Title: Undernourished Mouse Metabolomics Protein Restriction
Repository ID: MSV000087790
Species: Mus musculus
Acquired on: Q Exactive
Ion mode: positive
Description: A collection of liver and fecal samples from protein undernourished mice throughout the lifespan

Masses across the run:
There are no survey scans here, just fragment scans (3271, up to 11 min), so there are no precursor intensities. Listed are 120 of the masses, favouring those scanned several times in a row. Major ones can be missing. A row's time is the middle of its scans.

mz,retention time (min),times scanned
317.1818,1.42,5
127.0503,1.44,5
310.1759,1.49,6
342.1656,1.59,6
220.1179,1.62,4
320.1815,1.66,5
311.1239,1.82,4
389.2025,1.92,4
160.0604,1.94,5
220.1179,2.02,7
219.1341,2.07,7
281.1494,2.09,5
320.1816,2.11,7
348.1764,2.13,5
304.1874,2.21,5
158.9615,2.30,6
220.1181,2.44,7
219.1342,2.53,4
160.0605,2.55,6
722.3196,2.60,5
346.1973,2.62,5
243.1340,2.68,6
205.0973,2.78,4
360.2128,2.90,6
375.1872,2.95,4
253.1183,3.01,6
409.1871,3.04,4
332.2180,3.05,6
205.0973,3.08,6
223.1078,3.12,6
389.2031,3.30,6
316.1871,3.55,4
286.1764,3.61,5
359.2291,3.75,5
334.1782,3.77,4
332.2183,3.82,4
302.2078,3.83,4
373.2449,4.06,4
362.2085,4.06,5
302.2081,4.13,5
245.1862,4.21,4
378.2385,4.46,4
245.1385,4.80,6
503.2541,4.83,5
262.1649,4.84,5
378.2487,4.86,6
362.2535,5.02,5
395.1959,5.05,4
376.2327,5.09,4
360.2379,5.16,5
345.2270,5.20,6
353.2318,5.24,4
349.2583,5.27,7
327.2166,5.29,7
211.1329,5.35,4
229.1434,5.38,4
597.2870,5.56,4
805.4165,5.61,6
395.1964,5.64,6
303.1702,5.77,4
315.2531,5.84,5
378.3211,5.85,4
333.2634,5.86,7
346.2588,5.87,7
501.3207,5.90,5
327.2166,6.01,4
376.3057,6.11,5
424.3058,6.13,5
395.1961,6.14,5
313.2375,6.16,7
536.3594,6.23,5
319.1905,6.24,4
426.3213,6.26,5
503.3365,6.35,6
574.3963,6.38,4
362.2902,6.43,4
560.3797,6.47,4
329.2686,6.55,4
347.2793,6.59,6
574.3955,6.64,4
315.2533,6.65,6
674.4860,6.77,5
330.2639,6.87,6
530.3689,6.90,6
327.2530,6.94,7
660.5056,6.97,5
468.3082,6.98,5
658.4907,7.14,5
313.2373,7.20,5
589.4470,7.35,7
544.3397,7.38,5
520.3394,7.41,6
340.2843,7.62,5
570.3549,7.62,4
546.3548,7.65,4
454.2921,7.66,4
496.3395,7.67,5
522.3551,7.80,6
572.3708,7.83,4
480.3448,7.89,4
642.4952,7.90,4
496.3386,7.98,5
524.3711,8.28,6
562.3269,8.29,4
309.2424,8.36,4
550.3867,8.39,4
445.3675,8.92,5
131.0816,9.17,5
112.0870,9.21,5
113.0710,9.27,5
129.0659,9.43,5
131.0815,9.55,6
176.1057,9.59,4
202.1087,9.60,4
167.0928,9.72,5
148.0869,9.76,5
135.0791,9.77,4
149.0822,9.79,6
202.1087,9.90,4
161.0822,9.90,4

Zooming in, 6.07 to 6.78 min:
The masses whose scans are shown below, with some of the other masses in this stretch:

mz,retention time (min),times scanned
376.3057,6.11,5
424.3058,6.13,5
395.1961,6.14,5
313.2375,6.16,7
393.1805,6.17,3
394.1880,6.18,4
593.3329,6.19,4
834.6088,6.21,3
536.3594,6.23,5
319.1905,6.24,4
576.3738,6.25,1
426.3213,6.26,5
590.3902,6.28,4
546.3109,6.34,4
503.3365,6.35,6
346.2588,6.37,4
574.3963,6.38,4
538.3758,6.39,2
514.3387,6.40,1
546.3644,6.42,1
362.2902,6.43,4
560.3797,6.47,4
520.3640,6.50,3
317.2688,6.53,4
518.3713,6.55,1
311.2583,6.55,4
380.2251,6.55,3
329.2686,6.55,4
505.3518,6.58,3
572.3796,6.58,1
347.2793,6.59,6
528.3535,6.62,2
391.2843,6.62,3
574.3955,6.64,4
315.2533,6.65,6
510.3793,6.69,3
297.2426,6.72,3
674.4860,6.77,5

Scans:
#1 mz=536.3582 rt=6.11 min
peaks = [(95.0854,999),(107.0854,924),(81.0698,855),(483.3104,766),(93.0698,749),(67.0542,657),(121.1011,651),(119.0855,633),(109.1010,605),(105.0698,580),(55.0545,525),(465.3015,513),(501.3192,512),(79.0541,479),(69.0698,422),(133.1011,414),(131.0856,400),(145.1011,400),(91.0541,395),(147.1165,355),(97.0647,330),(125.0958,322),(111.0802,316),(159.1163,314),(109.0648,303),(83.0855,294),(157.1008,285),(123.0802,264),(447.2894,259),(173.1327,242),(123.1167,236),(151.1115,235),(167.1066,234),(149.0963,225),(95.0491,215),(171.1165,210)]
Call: Ion C30H50NO7+, likely [M+NH4]+ of C30H46O7; structure open.
Peaks:
501.3192 C30H45O6+
483.3104 C30H43O5+
447.2894 C30H39O3+
173.1327 C13H17+
171.1165 C13H15+
167.1066 C10H15O2+
159.1163 C12H15+
157.1008 C12H13+
151.1115 C10H15O+
149.0963 C10H13O+
147.1165 C11H15+
145.1011 C11H13+
133.1011 C10H13+
131.0856 C10H11+
125.0958 C8H13O+
123.1167 C9H15+
123.0802 C8H11O+
121.1011 C9H13+
119.0855 C9H11+
111.0802 C7H11O+
109.1010 C8H13+
109.0648 C7H9O+
107.0854 C8H11+
105.0698 C8H9+
97.0647 C6H9O+
95.0854 C7H11+
95.0491 C6H7O+
93.0698 C7H9+
91.0541 C7H7+
83.0855 C6H11+
81.0698 C6H9+
79.0541 C6H7+
69.0698 C5H9+
67.0542 C5H7+
55.0545 C4H7+

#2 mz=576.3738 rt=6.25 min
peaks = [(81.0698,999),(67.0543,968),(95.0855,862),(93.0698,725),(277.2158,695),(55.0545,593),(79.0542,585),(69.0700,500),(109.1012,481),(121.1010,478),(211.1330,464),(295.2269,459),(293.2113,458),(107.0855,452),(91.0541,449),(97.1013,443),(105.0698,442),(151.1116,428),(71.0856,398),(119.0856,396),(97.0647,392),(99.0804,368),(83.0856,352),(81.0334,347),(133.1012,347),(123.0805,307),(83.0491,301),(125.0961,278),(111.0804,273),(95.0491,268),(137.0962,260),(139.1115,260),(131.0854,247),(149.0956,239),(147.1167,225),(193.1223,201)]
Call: Ion formula probably C29H54NO10+.
Peaks:
295.2269 C18H31O3+
293.2113 C18H29O3+
277.2158 C18H29O2+
211.1330 C12H19O3+
193.1223 C12H17O2+
151.1116 C10H15O+
149.0956 C10H13O+
147.1167 C11H15+
139.1115 C9H15O+
137.0962 C9H13O+
133.1012 C10H13+
131.0854 C10H11+
125.0961 C8H13O+
123.0805 C8H11O+
121.1010 C9H13+
119.0856 C9H11+
111.0804 C7H11O+
109.1012 C8H13+
107.0855 C8H11+
105.0698 C8H9+
99.0804 C6H11O+
97.1013 C7H13+
97.0647 C6H9O+
95.0855 C7H11+
95.0491 C6H7O+
93.0698 C7H9+
91.0541 C7H7+
83.0856 C6H11+
83.0491 C5H7O+
81.0698 C6H9+
81.0334 C5H5O+
79.0542 C6H7+
71.0856 C5H11+
69.0700 C5H9+
67.0543 C5H7+
55.0545 C4H7+

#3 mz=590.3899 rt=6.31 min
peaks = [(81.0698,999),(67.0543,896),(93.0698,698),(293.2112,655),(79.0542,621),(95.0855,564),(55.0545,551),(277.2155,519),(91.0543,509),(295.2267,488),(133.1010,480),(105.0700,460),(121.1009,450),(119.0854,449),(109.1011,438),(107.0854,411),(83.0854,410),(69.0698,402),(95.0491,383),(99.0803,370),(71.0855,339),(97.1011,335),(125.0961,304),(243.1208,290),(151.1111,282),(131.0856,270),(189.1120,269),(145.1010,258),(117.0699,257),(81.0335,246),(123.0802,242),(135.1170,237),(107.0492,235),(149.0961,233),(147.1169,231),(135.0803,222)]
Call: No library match. Formula candidates: C30H56NO10+ 0.80. Under C30H56NO10+: fragment formulas: 295.2267 C18H31O3+, 293.2112 C18H29O3+, 277.2155 C18H29O2+, 189.1120 C9H17O4+, 151.1111 C10H15O+, 149.0961 C10H13O+, 147.1169 C11H15+, 145.1010 C11H13+, 135.1170 C10H15+, 135.0803 C9H11O+, 133.1010 C10H13+, 131.0856 C10H11+, 125.0961 C8H13O+, 123.0802 C8H11O+, 121.1009 C9H13+, 119.0854 C9H11+, 117.0699 C9H9+, 109.1011 C8H13+, 107.0854 C8H11+, 107.0492 C7H7O+, 105.0700 C8H9+, 99.0803 C6H11O+, 97.1011 C7H13+, 95.0855 C7H11+, 95.0491 C6H7O+, 93.0698 C7H9+, 91.0543 C7H7+, 83.0854 C6H11+, 81.0698 C6H9+, 81.0335 C5H5O+, 79.0542 C6H7+, 71.0855 C5H11+, 69.0698 C5H9+, 67.0543 C5H7+, 55.0545 C4H7+.

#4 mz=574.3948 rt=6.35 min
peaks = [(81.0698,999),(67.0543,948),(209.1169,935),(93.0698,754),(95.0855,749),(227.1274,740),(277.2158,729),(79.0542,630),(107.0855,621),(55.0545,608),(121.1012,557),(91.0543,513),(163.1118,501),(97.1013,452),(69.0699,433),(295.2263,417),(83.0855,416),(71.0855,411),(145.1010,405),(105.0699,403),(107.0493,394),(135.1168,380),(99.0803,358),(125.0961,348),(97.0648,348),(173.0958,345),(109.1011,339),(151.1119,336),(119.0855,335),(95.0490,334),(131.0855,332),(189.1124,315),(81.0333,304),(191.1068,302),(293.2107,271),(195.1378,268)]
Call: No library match. Formula candidates: C30H56NO9+ 0.81. Under C30H56NO9+: fragment formulas: 295.2263 C18H31O3+, 293.2107 C18H29O3+, 277.2158 C18H29O2+, 227.1274 C12H19O4+, 209.1169 C12H17O3+, 195.1378 C12H19O2+, 191.1068 C12H15O2+, 189.1124 C9H17O4+, 173.0958 C12H13O+, 163.1118 C11H15O+, 151.1119 C10H15O+, 145.1010 C11H13+, 135.1168 C10H15+, 131.0855 C10H11+, 125.0961 C8H13O+, 121.1012 C9H13+, 119.0855 C9H11+, 109.1011 C8H13+, 107.0855 C8H11+, 107.0493 C7H7O+, 105.0699 C8H9+, 99.0803 C6H11O+, 97.1013 C7H13+, 97.0648 C6H9O+, 95.0855 C7H11+, 95.0490 C6H7O+, 93.0698 C7H9+, 91.0543 C7H7+, 83.0855 C6H11+, 81.0698 C6H9+, 81.0333 C5H5O+, 79.0542 C6H7+, 71.0855 C5H11+, 69.0699 C5H9+, 67.0543 C5H7+, 55.0545 C4H7+.

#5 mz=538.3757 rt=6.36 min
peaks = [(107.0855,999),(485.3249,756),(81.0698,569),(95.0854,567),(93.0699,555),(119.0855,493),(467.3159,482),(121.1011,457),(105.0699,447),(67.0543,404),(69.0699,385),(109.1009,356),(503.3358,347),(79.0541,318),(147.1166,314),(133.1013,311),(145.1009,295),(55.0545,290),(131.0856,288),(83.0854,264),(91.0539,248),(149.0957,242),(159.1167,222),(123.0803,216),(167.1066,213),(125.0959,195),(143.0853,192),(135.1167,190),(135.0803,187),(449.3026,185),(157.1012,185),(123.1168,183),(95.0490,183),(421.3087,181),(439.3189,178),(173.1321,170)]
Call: Ion formula probably C30H52NO7+. Another ion of the same compound would help confirm this.
Peaks:
503.3358 C30H47O6+
485.3249 C30H45O5+
467.3159 C30H43O4+
439.3189 C29H43O3+
421.3087 C29H41O2+
173.1321 C13H17+
167.1066 C10H15O2+
159.1167 C12H15+
157.1012 C12H13+
149.0957 C10H13O+
147.1166 C11H15+
145.1009 C11H13+
143.0853 C11H11+
135.1167 C10H15+
135.0803 C9H11O+
133.1013 C10H13+
131.0856 C10H11+
125.0959 C8H13O+
123.1168 C9H15+
123.0803 C8H11O+
121.1011 C9H13+
119.0855 C9H11+
109.1009 C8H13+
107.0855 C8H11+
105.0699 C8H9+
95.0854 C7H11+
95.0490 C6H7O+
93.0699 C7H9+
91.0539 C7H7+
83.0854 C6H11+
81.0698 C6H9+
79.0541 C6H7+
69.0699 C5H9+
67.0543 C5H7+
55.0545 C4H7+

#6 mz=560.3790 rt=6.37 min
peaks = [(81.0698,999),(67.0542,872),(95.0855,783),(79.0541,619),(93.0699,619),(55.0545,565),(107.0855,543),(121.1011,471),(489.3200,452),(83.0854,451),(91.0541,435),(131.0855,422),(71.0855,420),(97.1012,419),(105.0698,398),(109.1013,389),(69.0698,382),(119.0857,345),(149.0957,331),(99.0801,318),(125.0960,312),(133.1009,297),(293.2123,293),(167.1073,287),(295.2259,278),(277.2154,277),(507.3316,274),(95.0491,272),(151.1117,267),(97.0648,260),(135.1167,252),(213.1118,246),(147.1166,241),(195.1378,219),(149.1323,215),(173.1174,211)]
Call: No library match. Formula candidates: C29H54NO9+ 0.80. Under C29H54NO9+: fragments: 507.3316 C29H47O7+, 489.3200 C29H45O6+, 295.2259 C18H31O3+, 277.2154 C18H29O2+, 213.1118 C11H17O4+, 195.1378 C12H19O2+, 173.1174 C9H17O3+, 167.1073 C10H15O2+, 151.1117 C10H15O+, 149.1323 C11H17+, 149.0957 C10H13O+, 147.1166 C11H15+, 135.1167 C10H15+, 133.1009 C10H13+, 131.0855 C10H11+, 125.0960 C8H13O+, 121.1011 C9H13+, 119.0857 C9H11+, 109.1013 C8H13+, 107.0855 C8H11+, 105.0698 C8H9+, 99.0801 C6H11O+, 97.1012 C7H13+, 97.0648 C6H9O+, 95.0855 C7H11+, 95.0491 C6H7O+, 93.0699 C7H9+, 91.0541 C7H7+, 83.0854 C6H11+, 81.0698 C6H9+, 79.0541 C6H7+, 71.0855 C5H11+, 69.0698 C5H9+, 67.0542 C5H7+, 55.0545 C4H7+.

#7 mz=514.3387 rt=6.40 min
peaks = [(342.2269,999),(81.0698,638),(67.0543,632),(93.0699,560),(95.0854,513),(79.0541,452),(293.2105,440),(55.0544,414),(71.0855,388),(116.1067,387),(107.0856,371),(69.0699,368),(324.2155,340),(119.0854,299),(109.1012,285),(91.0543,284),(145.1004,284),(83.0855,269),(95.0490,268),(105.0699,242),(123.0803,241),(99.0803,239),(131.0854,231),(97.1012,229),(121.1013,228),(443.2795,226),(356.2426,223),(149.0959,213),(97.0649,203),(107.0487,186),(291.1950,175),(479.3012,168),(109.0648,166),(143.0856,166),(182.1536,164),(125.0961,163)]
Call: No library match. Formula candidates: C27H48NO8+ 0.33. Precursor loses H2O + NH3 to 479.3012. Small ions: 149.0959 C10H13O+, 143.0856 C11H11+, 131.0854 C10H11+, 125.0961 C8H13O+, 123.0803 C8H11O+, 121.1013 C9H13+, 119.0854 C9H11+, 116.1067 C6H14NO+, 109.1012 C8H13+, 109.0648 C7H9O+, 107.0856 C8H11+, 107.0487 C7H7O+, 105.0699 C8H9+, 99.0803 C6H11O+, 97.1012 C7H13+, 97.0649 C6H9O+, 95.0854 C7H11+, 95.0490 C6H7O+, 93.0699 C7H9+, 91.0543 C7H7+, 83.0855 C6H11+, 81.0698 C6H9+, 79.0541 C6H7+, 71.0855 C5H11+, 69.0699 C5H9+, 67.0543 C5H7+, 55.0544 C4H7+. Often a marker: 91.0543 (benzyl or tropylium); isomers are possible.

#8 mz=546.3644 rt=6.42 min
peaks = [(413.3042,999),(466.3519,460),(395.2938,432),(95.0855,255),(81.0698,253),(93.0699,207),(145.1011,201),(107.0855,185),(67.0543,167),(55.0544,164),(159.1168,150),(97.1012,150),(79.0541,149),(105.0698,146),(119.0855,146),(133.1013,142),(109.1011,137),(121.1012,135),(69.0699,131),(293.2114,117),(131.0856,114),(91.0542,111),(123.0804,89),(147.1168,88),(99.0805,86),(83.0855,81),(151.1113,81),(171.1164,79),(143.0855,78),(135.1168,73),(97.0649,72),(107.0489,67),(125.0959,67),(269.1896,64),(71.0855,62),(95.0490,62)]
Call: Ion formula probably C28H52NO9+.
Peaks:
466.3519 C27H48NO5+
413.3042 C27H41O3+
395.2938 C27H39O2+
293.2114 C18H29O3+
269.1896 C19H25O+
171.1164 C13H15+
159.1168 C12H15+
151.1113 C10H15O+
147.1168 C11H15+
145.1011 C11H13+
143.0855 C11H11+
135.1168 C10H15+
133.1013 C10H13+
131.0856 C10H11+
125.0959 C8H13O+
123.0804 C8H11O+
121.1012 C9H13+
119.0855 C9H11+
109.1011 C8H13+
107.0855 C8H11+
107.0489 C7H7O+
105.0698 C8H9+
99.0805 C6H11O+
97.1012 C7H13+
97.0649 C6H9O+
95.0855 C7H11+
95.0490 C6H7O+
93.0699 C7H9+
91.0542 C7H7+
83.0855 C6H11+
81.0698 C6H9+
79.0541 C6H7+
71.0855 C5H11+
69.0699 C5H9+
67.0543 C5H7+
55.0544 C4H7+

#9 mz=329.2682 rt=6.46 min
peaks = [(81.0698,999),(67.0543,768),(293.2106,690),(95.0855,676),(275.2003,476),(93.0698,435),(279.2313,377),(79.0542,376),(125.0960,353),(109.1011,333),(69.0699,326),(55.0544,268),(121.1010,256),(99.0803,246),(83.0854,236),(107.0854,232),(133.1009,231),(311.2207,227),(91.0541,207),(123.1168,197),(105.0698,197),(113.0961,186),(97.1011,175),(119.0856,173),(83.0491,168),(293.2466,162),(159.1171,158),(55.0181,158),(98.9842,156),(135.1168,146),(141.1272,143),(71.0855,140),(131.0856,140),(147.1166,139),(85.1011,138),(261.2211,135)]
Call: Ion C19H37O4+, likely [M+H]+ of C19H36O4; structure open.
Peaks:
293.2466 C19H33O2+
279.2313 C18H31O2+
261.2211 C18H29O+
159.1171 C12H15+
147.1166 C11H15+
141.1272 C9H17O+
135.1168 C10H15+
133.1009 C10H13+
131.0856 C10H11+
125.0960 C8H13O+
123.1168 C9H15+
121.1010 C9H13+
119.0856 C9H11+
113.0961 C7H13O+
109.1011 C8H13+
107.0854 C8H11+
105.0698 C8H9+
99.0803 C6H11O+
97.1011 C7H13+
95.0855 C7H11+
93.0698 C7H9+
91.0541 C7H7+
85.1011 C6H13+
83.0854 C6H11+
83.0491 C5H7O+
81.0698 C6H9+
79.0542 C6H7+
71.0855 C5H11+
69.0699 C5H9+
67.0543 C5H7+
55.0544 C4H7+
55.0181 C3H3O+

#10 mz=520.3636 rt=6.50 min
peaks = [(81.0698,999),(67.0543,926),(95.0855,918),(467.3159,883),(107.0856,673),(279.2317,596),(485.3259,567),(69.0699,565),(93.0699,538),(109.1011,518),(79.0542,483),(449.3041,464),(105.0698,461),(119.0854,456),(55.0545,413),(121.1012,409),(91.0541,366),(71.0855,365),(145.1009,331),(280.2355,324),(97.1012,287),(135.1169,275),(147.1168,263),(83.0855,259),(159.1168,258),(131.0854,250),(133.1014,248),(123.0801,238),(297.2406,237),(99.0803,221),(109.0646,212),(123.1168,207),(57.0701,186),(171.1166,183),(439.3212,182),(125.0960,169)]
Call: Ion C30H50NO6+, likely [M+NH4]+ of C30H46O6; structure open.
Peaks:
485.3259 C30H45O5+
467.3159 C30H43O4+
449.3041 C30H41O3+
439.3212 C29H43O3+
279.2317 C18H31O2+
171.1166 C13H15+
159.1168 C12H15+
147.1168 C11H15+
145.1009 C11H13+
135.1169 C10H15+
133.1014 C10H13+
131.0854 C10H11+
125.0960 C8H13O+
123.1168 C9H15+
123.0801 C8H11O+
121.1012 C9H13+
119.0854 C9H11+
109.1011 C8H13+
109.0646 C7H9O+
107.0856 C8H11+
105.0698 C8H9+
99.0803 C6H11O+
97.1012 C7H13+
95.0855 C7H11+
93.0699 C7H9+
91.0541 C7H7+
83.0855 C6H11+
81.0698 C6H9+
79.0542 C6H7+
71.0855 C5H11+
69.0699 C5H9+
67.0543 C5H7+
57.0701 C4H9+
55.0545 C4H7+

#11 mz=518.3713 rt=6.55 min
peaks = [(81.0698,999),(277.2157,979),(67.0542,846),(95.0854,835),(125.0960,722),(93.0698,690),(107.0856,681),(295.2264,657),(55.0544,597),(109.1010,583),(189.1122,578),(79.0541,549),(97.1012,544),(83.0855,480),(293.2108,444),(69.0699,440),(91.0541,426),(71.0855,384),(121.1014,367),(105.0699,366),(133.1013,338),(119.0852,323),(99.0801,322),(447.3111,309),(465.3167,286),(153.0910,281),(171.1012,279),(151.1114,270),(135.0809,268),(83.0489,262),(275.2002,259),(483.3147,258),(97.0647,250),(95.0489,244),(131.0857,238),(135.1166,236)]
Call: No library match. Formula: undetermined. Small ions: 171.1012 C9H15O3+, 153.0910 C9H13O2+, 151.1114 C10H15O+, 135.1166 C10H15+, 135.0809 C9H11O+, 133.1013 C10H13+, 131.0857 C10H11+, 125.0960 C8H13O+, 121.1014 C9H13+, 119.0852 C9H11+, 109.1010 C8H13+, 107.0856 C8H11+, 105.0699 C8H9+, 99.0801 C6H11O+, 97.1012 C7H13+, 97.0647 C6H9O+, 95.0854 C7H11+, 95.0489 C6H7O+, 93.0698 C7H9+, 91.0541 C7H7+, 83.0855 C6H11+, 83.0489 C5H7O+, 81.0698 C6H9+, 79.0541 C6H7+, 71.0855 C5H11+, 69.0699 C5H9+, 67.0542 C5H7+, 55.0544 C4H7+. Often a marker: 91.0541 (benzyl or tropylium); isomers are possible.

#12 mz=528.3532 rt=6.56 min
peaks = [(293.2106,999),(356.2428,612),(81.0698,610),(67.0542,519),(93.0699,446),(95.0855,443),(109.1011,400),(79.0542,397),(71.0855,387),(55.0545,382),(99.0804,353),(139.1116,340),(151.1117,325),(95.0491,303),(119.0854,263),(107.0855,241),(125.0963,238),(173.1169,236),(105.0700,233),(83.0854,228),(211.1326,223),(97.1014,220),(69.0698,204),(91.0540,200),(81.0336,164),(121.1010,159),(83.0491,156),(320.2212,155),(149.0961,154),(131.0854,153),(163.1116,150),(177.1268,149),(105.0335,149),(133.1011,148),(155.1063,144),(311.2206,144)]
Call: Ion formula probably C28H50NO8+.
Peaks:
356.2428 C19H34NO5+
320.2212 C19H30NO3+
311.2206 C18H31O4+
293.2106 C18H29O3+
211.1326 C12H19O3+
177.1268 C12H17O+
173.1169 C9H17O3+
163.1116 C11H15O+
155.1063 C9H15O2+
151.1117 C10H15O+
149.0961 C10H13O+
139.1116 C9H15O+
133.1011 C10H13+
131.0854 C10H11+
125.0963 C8H13O+
121.1010 C9H13+
119.0854 C9H11+
109.1011 C8H13+
107.0855 C8H11+
105.0700 C8H9+
105.0335 C7H5O+
99.0804 C6H11O+
97.1014 C7H13+
95.0855 C7H11+
95.0491 C6H7O+
93.0699 C7H9+
91.0540 C7H7+
83.0854 C6H11+
83.0491 C5H7O+
81.0698 C6H9+
81.0336 C5H5O+
79.0542 C6H7+
71.0855 C5H11+
69.0698 C5H9+
67.0542 C5H7+
55.0545 C4H7+

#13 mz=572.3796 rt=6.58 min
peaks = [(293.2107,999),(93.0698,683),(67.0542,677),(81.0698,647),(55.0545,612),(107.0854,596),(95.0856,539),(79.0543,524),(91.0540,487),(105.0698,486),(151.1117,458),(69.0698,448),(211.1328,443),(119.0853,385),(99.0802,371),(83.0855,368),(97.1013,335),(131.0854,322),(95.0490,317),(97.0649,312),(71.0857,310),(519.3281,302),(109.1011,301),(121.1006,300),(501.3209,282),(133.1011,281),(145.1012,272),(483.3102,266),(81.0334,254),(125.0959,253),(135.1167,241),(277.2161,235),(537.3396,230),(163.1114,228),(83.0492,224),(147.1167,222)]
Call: Ion formula probably C30H54NO9+.
Peaks:
501.3209 C30H45O6+
483.3102 C30H43O5+
293.2107 C18H29O3+
277.2161 C18H29O2+
211.1328 C12H19O3+
163.1114 C11H15O+
151.1117 C10H15O+
147.1167 C11H15+
145.1012 C11H13+
135.1167 C10H15+
133.1011 C10H13+
131.0854 C10H11+
125.0959 C8H13O+
121.1006 C9H13+
119.0853 C9H11+
109.1011 C8H13+
107.0854 C8H11+
105.0698 C8H9+
99.0802 C6H11O+
97.1013 C7H13+
97.0649 C6H9O+
95.0856 C7H11+
95.0490 C6H7O+
93.0698 C7H9+
91.0540 C7H7+
83.0855 C6H11+
83.0492 C5H7O+
81.0698 C6H9+
81.0334 C5H5O+
79.0543 C6H7+
71.0857 C5H11+
69.0698 C5H9+
67.0542 C5H7+
55.0545 C4H7+

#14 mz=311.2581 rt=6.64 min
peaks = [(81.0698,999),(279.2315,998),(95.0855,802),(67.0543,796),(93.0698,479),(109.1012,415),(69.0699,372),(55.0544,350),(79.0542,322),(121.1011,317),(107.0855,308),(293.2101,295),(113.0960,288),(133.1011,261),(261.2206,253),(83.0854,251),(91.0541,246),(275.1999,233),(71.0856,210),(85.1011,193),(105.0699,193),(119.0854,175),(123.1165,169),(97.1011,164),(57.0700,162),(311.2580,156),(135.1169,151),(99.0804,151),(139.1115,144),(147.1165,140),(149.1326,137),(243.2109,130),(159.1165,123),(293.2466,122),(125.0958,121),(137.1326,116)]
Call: Elutes with scan 9, and together they fit one molecule, C19H36O4, as [M+H]+ there and [M+H-H2O]+ here. That would make the ion C19H35O3+.
Peaks:
311.2580 C19H35O3+ precursor
293.2466 C19H33O2+
279.2315 C18H31O2+
261.2206 C18H29O+
243.2109 C18H27+
159.1165 C12H15+
149.1326 C11H17+
147.1165 C11H15+
139.1115 C9H15O+
137.1326 C10H17+
135.1169 C10H15+
133.1011 C10H13+
125.0958 C8H13O+
123.1165 C9H15+
121.1011 C9H13+
119.0854 C9H11+
113.0960 C7H13O+
109.1012 C8H13+
107.0855 C8H11+
105.0699 C8H9+
99.0804 C6H11O+
97.1011 C7H13+
95.0855 C7H11+
93.0698 C7H9+
91.0541 C7H7+
85.1011 C6H13+
83.0854 C6H11+
81.0698 C6H9+
79.0542 C6H7+
71.0856 C5H11+
69.0699 C5H9+
67.0543 C5H7+
57.0700 C4H9+
55.0544 C4H7+

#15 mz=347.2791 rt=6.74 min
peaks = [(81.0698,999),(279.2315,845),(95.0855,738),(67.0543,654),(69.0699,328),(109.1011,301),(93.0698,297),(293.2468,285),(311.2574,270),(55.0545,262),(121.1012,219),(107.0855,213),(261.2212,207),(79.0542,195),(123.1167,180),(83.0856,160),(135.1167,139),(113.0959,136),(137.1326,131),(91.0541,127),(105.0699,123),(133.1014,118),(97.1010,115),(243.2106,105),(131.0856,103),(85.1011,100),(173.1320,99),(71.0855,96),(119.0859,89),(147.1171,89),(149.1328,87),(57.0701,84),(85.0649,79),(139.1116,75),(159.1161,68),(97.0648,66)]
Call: Ion C19H39O5+, likely [M+H]+ of C19H38O5; structure open. Class: Fatty Acyls.
Peaks:
311.2574 C19H35O3+
293.2468 C19H33O2+
279.2315 C18H31O2+
261.2212 C18H29O+
243.2106 C18H27+
173.1320 C13H17+
159.1161 C12H15+
149.1328 C11H17+
147.1171 C11H15+
139.1116 C9H15O+
137.1326 C10H17+
135.1167 C10H15+
133.1014 C10H13+
131.0856 C10H11+
123.1167 C9H15+
121.1012 C9H13+
119.0859 C9H11+
113.0959 C7H13O+
109.1011 C8H13+
107.0855 C8H11+
105.0699 C8H9+
97.1010 C7H13+
97.0648 C6H9O+
95.0855 C7H11+
93.0698 C7H9+
91.0541 C7H7+
85.1011 C6H13+
85.0649 C5H9O+
83.0856 C6H11+
81.0698 C6H9+
79.0542 C6H7+
71.0855 C5H11+
69.0699 C5H9+
67.0543 C5H7+
57.0701 C4H9+
55.0545 C4H7+

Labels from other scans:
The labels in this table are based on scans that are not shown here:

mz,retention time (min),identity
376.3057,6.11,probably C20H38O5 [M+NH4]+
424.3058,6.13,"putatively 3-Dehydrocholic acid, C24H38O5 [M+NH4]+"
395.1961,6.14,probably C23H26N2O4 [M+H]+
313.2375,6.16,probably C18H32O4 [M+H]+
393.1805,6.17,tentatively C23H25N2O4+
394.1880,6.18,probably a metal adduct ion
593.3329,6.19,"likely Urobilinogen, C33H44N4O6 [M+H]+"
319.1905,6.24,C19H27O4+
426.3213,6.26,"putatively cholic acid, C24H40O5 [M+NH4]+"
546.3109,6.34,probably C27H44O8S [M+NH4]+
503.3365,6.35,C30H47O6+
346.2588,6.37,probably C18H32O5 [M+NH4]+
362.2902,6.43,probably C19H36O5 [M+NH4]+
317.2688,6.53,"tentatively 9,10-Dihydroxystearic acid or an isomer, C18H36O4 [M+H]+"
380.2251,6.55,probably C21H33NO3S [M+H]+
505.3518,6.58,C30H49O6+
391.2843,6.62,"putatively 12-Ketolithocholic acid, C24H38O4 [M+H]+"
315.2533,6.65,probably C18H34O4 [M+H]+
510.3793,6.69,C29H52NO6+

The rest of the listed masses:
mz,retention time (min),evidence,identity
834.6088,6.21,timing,probably [2M+NH4]+ of the molecule that gives 426.3213 (putatively cholic acid)
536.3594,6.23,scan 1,probably C30H46O7 [M+NH4]+
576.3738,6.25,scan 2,tentatively C29H54NO10+
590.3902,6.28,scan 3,unassigned
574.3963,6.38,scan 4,unassigned
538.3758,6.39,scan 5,tentatively C30H52NO7+
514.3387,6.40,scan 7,unassigned
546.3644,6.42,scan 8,tentatively C28H52NO9+
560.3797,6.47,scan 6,unassigned
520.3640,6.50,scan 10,probably C30H46O6 [M+NH4]+
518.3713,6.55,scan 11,unassigned
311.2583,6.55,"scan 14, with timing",probably [M+H-2H2O]+ of the molecule that gives 347.2793 (C19H38O5)
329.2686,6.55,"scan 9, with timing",probably [M+H-H2O]+ of the molecule that gives 347.2793 (C19H38O5)
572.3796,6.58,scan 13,tentatively C30H54NO9+
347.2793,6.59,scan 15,probably C19H38O5 [M+H]+
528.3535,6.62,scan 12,tentatively C28H50NO8+
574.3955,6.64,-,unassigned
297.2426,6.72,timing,probably [M+H-H2O]+ of the molecule that gives 315.2533 (C18H34O4)
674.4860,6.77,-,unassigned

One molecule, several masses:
- At 6.26 min, 2 masses probably come from one molecule, putatively cholic acid (C24H40O5): 426.3213 [M+NH4]+ and 834.6088 [2M+NH4]+.
- At 6.59 min, 3 masses probably come from one molecule, C19H38O5: 347.2793 [M+H]+, 329.2686 [M+H-H2O]+ and 311.2583 [M+H-2H2O]+.
- At 6.65 min, 2 masses probably come from one molecule, C18H34O4: 315.2533 [M+H]+ and 297.2426 [M+H-H2O]+.